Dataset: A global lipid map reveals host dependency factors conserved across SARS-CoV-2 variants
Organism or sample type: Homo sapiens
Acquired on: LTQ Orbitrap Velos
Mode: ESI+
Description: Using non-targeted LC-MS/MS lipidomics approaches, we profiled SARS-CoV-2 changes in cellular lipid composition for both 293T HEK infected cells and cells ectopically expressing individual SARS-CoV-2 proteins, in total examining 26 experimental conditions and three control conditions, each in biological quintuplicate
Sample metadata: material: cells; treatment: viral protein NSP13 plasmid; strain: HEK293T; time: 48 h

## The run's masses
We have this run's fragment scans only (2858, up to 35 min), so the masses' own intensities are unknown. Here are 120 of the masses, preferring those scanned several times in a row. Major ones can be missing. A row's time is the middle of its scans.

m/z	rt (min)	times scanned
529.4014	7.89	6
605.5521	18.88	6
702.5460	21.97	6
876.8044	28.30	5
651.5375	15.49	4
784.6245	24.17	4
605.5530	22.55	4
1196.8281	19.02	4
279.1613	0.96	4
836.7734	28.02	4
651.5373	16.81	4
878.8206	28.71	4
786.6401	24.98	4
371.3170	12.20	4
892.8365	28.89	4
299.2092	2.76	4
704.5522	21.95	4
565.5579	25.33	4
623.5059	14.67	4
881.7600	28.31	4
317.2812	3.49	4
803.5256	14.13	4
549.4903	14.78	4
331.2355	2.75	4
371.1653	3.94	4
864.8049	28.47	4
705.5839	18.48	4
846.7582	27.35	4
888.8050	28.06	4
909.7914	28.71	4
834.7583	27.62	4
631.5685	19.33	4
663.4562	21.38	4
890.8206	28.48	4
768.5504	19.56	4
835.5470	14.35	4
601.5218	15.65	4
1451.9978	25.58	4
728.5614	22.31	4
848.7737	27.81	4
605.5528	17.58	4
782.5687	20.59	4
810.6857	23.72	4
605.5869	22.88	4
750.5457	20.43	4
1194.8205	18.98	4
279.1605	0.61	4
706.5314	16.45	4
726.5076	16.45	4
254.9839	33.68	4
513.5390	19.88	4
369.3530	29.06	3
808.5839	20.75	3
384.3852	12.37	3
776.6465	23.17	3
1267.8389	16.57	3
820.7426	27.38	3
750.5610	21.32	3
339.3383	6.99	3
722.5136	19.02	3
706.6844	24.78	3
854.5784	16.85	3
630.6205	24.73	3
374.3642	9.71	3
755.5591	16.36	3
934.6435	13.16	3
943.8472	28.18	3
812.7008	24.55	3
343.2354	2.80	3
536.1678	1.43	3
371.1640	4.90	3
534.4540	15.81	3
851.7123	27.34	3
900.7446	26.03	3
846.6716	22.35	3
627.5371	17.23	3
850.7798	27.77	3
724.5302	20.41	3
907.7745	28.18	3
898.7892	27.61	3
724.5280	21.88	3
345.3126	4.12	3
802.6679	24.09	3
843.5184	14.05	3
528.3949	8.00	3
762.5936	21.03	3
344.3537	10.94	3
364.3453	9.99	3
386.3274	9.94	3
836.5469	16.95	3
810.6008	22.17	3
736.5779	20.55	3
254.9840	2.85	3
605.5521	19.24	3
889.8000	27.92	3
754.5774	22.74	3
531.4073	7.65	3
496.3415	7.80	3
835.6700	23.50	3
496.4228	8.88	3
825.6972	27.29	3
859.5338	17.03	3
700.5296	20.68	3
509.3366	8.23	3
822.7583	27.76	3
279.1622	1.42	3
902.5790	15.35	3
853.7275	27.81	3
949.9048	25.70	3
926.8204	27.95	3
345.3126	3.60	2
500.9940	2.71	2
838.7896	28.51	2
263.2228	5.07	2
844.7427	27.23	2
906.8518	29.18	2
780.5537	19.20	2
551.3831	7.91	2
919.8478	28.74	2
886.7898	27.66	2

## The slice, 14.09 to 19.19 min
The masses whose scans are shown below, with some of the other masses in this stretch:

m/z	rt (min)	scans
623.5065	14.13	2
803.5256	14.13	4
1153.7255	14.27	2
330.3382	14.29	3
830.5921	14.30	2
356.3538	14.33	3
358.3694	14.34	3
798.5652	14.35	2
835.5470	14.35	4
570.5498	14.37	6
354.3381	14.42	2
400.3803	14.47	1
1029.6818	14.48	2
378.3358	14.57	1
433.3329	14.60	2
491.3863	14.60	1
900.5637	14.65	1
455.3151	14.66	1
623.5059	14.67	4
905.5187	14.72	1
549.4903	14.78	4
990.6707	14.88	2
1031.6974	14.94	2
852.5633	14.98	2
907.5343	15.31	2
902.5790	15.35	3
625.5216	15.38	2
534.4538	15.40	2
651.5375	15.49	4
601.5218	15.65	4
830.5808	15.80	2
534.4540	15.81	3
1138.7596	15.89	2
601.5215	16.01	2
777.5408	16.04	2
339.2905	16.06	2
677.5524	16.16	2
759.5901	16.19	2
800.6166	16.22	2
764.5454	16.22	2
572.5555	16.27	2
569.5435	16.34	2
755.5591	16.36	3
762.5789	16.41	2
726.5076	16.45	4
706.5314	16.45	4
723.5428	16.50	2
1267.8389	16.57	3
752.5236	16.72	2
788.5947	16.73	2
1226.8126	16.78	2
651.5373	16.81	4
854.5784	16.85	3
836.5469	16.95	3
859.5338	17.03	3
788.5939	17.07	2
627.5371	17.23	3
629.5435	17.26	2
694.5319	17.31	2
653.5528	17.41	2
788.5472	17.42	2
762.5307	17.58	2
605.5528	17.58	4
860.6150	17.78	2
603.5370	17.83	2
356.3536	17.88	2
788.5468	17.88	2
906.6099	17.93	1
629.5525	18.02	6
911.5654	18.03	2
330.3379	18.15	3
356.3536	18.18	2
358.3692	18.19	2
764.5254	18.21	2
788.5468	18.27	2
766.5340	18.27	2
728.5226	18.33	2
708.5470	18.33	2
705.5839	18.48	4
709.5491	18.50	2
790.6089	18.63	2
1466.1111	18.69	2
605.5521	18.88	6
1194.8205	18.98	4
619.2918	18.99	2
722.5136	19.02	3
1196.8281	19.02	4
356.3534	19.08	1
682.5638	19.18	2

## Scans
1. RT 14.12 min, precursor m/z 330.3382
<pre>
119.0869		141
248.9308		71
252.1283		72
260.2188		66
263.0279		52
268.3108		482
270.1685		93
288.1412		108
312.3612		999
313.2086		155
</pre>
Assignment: Ion formula probably C20H44NO2+. A better scan would help confirm this. Some main peaks are unassigned, so the spectrum may be mixed.

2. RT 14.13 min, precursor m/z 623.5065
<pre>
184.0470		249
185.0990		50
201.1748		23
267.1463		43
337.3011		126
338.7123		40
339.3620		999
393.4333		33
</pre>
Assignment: Ion formula probably C41H67O4+. A better scan would help confirm this.

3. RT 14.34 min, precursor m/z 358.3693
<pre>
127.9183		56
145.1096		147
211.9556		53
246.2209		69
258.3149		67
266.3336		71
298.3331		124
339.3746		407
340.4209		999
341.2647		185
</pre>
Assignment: Ion formula probably C22H48NO2+. Some main peaks are unassigned, so the spectrum may be mixed.

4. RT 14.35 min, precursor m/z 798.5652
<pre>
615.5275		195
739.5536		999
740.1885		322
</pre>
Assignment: Likely formula C42H82NO9P ([M+Na]+, ion C42H82NNaO9P+). A better scan would help confirm this. (p = 0.71)

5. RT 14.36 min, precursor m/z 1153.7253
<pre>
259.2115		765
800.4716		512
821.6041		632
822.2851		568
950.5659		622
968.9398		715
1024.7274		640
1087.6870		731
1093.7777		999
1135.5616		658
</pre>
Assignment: Ion formula probably C57H105N2O21+. Another ion of the same compound would help confirm this.

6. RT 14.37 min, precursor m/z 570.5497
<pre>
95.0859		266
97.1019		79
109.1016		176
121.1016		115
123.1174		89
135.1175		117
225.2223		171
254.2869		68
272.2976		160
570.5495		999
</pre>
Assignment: By mass alone: 135.1175 C10H15+, 123.1174 C9H15+, 121.1016 C9H13+, 109.1016 C8H13+, 97.1019 C7H13+, 95.0859 C7H11+. Formula: undetermined. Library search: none.

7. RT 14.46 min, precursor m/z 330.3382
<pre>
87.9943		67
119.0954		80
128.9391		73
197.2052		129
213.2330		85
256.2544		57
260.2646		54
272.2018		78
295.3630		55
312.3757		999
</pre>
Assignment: The ion is C20H44NO2+. A better scan would help confirm this. Some main peaks are unassigned, so the spectrum may be mixed.

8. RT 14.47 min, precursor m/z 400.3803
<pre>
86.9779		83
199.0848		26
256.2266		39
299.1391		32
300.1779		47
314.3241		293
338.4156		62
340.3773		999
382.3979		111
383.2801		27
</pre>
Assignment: Ion formula probably C24H50NO3+.

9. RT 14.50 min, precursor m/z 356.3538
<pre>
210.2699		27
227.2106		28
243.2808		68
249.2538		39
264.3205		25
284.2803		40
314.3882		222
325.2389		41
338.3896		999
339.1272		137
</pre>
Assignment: Ion formula probably C22H46NO2+. Some main peaks are unassigned, so the spectrum may be mixed.

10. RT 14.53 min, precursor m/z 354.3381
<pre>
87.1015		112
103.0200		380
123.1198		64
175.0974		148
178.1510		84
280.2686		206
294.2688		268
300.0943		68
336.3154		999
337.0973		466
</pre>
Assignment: Ion formula probably C22H44NO2+. Some main peaks are unassigned, so the spectrum may be mixed.

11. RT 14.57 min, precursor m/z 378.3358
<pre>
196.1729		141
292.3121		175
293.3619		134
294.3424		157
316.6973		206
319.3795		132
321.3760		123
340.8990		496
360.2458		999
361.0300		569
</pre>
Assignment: Ion formula probably C22H45NNaO2+. Another ion of the same compound would help confirm this. Some main peaks are unassigned, so the spectrum may be mixed.

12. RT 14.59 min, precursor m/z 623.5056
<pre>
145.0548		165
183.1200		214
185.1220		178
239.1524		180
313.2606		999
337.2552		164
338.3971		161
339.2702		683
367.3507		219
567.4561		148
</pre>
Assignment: The ion is C41H67O4+. A better scan would help confirm this. Some main peaks are unassigned, so the spectrum may be mixed.

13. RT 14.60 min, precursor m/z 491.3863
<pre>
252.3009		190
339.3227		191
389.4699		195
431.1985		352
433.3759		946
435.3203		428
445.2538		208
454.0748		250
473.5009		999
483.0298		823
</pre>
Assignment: The ion is C29H51N2O4+. A better scan would help confirm this. Some main peaks are unassigned, so the spectrum may be mixed.

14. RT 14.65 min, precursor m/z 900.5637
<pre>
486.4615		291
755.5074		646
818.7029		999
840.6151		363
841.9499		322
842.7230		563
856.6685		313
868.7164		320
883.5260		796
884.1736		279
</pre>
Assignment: Ion formula probably C47H83NO13P+. A better scan would help confirm this. Some main peaks are unassigned, so the spectrum may be mixed.

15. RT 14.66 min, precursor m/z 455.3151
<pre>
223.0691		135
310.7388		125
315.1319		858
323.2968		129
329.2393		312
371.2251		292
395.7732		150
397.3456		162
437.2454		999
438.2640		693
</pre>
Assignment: Ion formula probably C27H44NaO4+. Another ion of the same compound would help confirm this. Some main peaks are unassigned, so the spectrum may be mixed.

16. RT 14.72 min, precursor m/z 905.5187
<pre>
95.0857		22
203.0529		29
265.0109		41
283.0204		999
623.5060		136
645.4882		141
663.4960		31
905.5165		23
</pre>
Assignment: [M+Na]+ of PI 38:6, C47H79O13P. (p = 0.97).
Peaks:
283.0204 C6H13NaO9P+
623.5060 C41H67O4+
905.5165 C47H79NaO13P+ precursor

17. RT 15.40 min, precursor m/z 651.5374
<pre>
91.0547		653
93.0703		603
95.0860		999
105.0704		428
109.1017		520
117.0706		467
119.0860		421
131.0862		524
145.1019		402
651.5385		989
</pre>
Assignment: The ion is C43H71O4+. (p = 0.97). Class: Glycerolipids.
Peaks:
91.0547 C7H7+
93.0703 C7H9+
95.0860 C7H11+
105.0704 C8H9+
109.1017 C8H13+
117.0706 C9H9+
119.0860 C9H11+
131.0862 C10H11+
145.1019 C11H13+
651.5385 C43H71O4+ precursor

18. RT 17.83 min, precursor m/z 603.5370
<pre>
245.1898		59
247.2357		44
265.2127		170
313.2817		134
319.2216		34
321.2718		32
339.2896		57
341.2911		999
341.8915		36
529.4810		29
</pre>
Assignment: Ion formula probably C39H71O4+. A better scan would help confirm this. Some main peaks are unassigned, so the spectrum may be mixed.

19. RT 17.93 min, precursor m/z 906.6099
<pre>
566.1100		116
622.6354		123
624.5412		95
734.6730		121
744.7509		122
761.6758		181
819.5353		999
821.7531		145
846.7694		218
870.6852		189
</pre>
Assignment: Ion formula probably C47H89NO13P+. A better scan would help confirm this.

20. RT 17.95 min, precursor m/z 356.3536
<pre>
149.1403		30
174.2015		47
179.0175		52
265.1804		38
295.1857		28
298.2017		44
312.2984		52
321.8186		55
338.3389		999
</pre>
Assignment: Ion formula probably C22H46NO2+.

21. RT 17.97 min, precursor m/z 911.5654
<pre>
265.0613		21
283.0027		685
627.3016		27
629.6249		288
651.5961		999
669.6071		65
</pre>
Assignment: Likely formula C47H85O13P ([M+Na]+, ion C47H85NaO13P+). A better scan would help confirm this. (p = 0.76).
Peaks:
651.5961 C41H79O5+
669.6071 C41H81O6+

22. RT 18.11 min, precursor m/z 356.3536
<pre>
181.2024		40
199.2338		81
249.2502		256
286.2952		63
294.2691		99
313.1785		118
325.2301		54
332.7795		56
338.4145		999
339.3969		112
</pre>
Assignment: The ion is C22H46NO2+. Some main peaks are unassigned, so the spectrum may be mixed.

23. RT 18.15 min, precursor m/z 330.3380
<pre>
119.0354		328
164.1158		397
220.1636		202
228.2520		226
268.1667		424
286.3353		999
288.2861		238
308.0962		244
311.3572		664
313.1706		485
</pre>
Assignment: Ion formula probably C20H44NO2+. Some main peaks are unassigned, so the spectrum may be mixed.

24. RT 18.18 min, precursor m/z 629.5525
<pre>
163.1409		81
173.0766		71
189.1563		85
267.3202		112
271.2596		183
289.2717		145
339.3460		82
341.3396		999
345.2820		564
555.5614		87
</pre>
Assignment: Ion formula probably C41H73O4+. A better scan would help confirm this.

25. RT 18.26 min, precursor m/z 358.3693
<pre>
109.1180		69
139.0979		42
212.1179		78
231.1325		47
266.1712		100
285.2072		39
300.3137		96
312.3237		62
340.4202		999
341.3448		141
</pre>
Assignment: The ion is C22H48NO2+. Some main peaks are unassigned, so the spectrum may be mixed.

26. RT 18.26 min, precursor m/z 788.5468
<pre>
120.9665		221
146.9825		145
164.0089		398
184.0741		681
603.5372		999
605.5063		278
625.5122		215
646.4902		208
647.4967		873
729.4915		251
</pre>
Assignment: Likely formula C42H78NO10P ([M+H]+, ion C42H79NO10P+).

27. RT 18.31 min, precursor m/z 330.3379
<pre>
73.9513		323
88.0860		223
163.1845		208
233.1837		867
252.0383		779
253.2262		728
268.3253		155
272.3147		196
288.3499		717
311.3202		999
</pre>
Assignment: The ion is C20H44NO2+. Some main peaks are unassigned, so the spectrum may be mixed.

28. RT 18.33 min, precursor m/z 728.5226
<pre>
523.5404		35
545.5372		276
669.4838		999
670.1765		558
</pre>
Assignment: Likely formula C38H76NO8P ([M+Na]+, ion C38H76NNaO8P+). (p = 0.84). Class: Glycerophospholipids. A better scan would help confirm this.
Peaks:
669.4838 C36H71NaO7P+ loss of C2H5NO

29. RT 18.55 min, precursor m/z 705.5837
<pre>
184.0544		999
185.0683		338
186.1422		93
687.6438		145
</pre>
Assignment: Ion formula probably C47H77O4+. A better scan would help confirm this. Some main peaks are unassigned, so the spectrum may be mixed.

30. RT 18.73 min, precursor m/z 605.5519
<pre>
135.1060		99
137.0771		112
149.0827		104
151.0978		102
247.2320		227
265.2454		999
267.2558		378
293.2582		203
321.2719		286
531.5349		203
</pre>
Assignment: Ion formula probably C39H73O4+. A better scan would help confirm this. Some main peaks are unassigned, so the spectrum may be mixed.

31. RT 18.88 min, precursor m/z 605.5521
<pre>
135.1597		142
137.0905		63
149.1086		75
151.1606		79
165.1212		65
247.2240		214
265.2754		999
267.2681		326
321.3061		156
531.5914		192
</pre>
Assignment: Ion formula probably C39H73O4+. A better scan would help confirm this. Some main peaks are unassigned, so the spectrum may be mixed.

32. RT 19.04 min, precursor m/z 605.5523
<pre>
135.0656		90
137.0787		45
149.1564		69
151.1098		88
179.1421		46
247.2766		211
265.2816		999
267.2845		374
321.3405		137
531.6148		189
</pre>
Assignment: Ion formula probably C39H73O4+. A better scan would help confirm this. Some main peaks are unassigned, so the spectrum may be mixed.

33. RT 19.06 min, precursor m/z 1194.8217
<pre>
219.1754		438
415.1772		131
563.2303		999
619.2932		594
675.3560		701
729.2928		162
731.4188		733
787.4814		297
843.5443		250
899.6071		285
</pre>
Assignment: Ion formula probably C73H112NO12+. (p = 0.35).
Peaks:
219.1754 C15H23O+
415.1772 C23H27O7+
675.3560 C40H51O9+
729.2928 C41H45O12+
731.4188 C44H59O9+
787.4814 C48H67O9+
843.5443 C52H75O9+
899.6071 C56H83O9+

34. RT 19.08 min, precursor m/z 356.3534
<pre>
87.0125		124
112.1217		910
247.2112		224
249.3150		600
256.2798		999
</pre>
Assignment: The ion is C22H46NO2+. Some main peaks are unassigned, so the spectrum may be mixed.

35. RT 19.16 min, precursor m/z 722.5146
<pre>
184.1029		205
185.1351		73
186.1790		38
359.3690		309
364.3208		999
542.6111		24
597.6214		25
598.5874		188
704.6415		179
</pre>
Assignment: Ion formula probably C41H73NO7P+.

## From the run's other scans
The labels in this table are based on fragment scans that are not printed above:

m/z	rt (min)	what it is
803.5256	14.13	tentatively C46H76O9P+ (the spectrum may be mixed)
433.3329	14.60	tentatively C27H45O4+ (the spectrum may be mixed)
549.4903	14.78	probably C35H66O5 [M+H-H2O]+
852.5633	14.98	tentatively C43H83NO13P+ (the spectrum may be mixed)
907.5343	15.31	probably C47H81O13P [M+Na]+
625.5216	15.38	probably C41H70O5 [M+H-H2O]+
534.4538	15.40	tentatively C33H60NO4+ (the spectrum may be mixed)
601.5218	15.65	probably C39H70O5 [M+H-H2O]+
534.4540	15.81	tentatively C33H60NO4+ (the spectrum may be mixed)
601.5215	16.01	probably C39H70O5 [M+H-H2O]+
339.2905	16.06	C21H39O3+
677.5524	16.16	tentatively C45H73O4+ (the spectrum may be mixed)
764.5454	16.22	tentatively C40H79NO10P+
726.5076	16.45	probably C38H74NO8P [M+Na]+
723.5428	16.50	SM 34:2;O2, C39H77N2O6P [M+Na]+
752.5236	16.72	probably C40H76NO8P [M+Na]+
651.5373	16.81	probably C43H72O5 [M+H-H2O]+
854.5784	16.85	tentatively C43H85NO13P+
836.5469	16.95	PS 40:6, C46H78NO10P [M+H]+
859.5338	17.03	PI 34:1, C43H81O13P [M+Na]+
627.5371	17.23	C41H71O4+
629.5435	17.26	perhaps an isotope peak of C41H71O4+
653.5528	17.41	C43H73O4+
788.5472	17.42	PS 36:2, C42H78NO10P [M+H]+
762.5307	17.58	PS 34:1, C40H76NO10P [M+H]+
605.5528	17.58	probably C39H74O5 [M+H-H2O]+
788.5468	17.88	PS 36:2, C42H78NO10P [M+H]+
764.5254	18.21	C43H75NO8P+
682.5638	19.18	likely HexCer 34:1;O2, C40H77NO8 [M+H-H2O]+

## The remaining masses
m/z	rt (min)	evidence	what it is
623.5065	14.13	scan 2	tentatively C41H67O4+
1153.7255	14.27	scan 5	tentatively C57H105N2O21+
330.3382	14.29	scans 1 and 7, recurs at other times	tentatively C20H44NO2+ (the spectrum may be mixed) (perhaps background, or a peak's tail)
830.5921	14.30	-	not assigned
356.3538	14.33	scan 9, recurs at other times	tentatively C22H46NO2+ (the spectrum may be mixed) (perhaps background, or a peak's tail)
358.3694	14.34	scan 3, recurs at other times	tentatively C22H48NO2+ (the spectrum may be mixed) (perhaps background, or a peak's tail)
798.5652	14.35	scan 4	probably C42H82NO9P [M+Na]+
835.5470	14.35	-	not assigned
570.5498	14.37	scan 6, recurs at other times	not assigned (perhaps background, or a peak's tail)
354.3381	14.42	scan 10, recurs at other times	tentatively C22H44NO2+ (the spectrum may be mixed) (perhaps background, or a peak's tail)
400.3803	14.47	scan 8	tentatively C24H50NO3+
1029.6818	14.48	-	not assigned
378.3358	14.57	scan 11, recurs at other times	tentatively C22H45NNaO2+ (the spectrum may be mixed) (perhaps background, or a peak's tail)
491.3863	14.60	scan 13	probably C29H51N2O4+ (the spectrum may be mixed)
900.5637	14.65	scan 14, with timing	probably [M+NH4]+ of the molecule that gives 905.5187 (PI 38:6)
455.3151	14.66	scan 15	tentatively C27H44NaO4+ (the spectrum may be mixed)
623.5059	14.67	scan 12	probably C41H67O4+ (the spectrum may be mixed)
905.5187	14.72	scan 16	PI 38:6, C47H79O13P [M+Na]+
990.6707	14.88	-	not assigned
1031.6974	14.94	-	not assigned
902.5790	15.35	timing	probably [M+NH4]+ of the molecule that gives 907.5343 (C47H81O13P)
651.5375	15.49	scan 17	C43H71O4+
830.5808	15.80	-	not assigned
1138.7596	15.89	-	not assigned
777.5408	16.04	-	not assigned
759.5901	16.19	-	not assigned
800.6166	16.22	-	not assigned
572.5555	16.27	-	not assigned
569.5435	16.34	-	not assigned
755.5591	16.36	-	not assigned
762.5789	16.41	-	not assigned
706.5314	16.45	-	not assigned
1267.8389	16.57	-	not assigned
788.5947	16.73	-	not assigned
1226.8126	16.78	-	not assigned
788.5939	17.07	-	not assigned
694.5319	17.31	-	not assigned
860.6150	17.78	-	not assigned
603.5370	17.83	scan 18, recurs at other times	tentatively C39H71O4+ (the spectrum may be mixed) (perhaps background, or a peak's tail)
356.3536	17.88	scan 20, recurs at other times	tentatively C22H46NO2+ (perhaps background, or a peak's tail)
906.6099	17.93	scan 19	tentatively C47H89NO13P+
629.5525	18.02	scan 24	tentatively C41H73O4+
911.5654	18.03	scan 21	probably C47H85O13P [M+Na]+
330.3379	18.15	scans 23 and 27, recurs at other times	tentatively C20H44NO2+ (the spectrum may be mixed) (perhaps background, or a peak's tail)
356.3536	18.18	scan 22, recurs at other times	probably C22H46NO2+ (the spectrum may be mixed) (perhaps background, or a peak's tail)
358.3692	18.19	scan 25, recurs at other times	probably C22H48NO2+ (the spectrum may be mixed) (perhaps background, or a peak's tail)
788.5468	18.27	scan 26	probably C42H78NO10P [M+H]+
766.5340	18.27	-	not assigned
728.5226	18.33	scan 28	probably C38H76NO8P [M+Na]+
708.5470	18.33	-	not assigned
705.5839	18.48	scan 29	tentatively C47H77O4+ (the spectrum may be mixed)
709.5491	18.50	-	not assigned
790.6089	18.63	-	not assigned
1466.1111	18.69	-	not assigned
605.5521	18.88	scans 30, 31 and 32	tentatively C39H73O4+ (the spectrum may be mixed)
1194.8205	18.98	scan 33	tentatively C73H112NO12+
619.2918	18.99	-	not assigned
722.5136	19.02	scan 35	tentatively C41H73NO7P+
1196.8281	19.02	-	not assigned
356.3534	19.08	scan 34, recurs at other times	probably C22H46NO2+ (the spectrum may be mixed) (perhaps background, or a peak's tail)

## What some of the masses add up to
- At 14.72 min, 2 masses probably come from one molecule, PI 38:6 (C47H79O13P): 905.5187 [M+Na]+ and 900.5637 [M+NH4]+.
- At 15.31 min, 2 masses probably come from one molecule, C47H81O13P: 907.5343 [M+Na]+ and 902.5790 [M+NH4]+.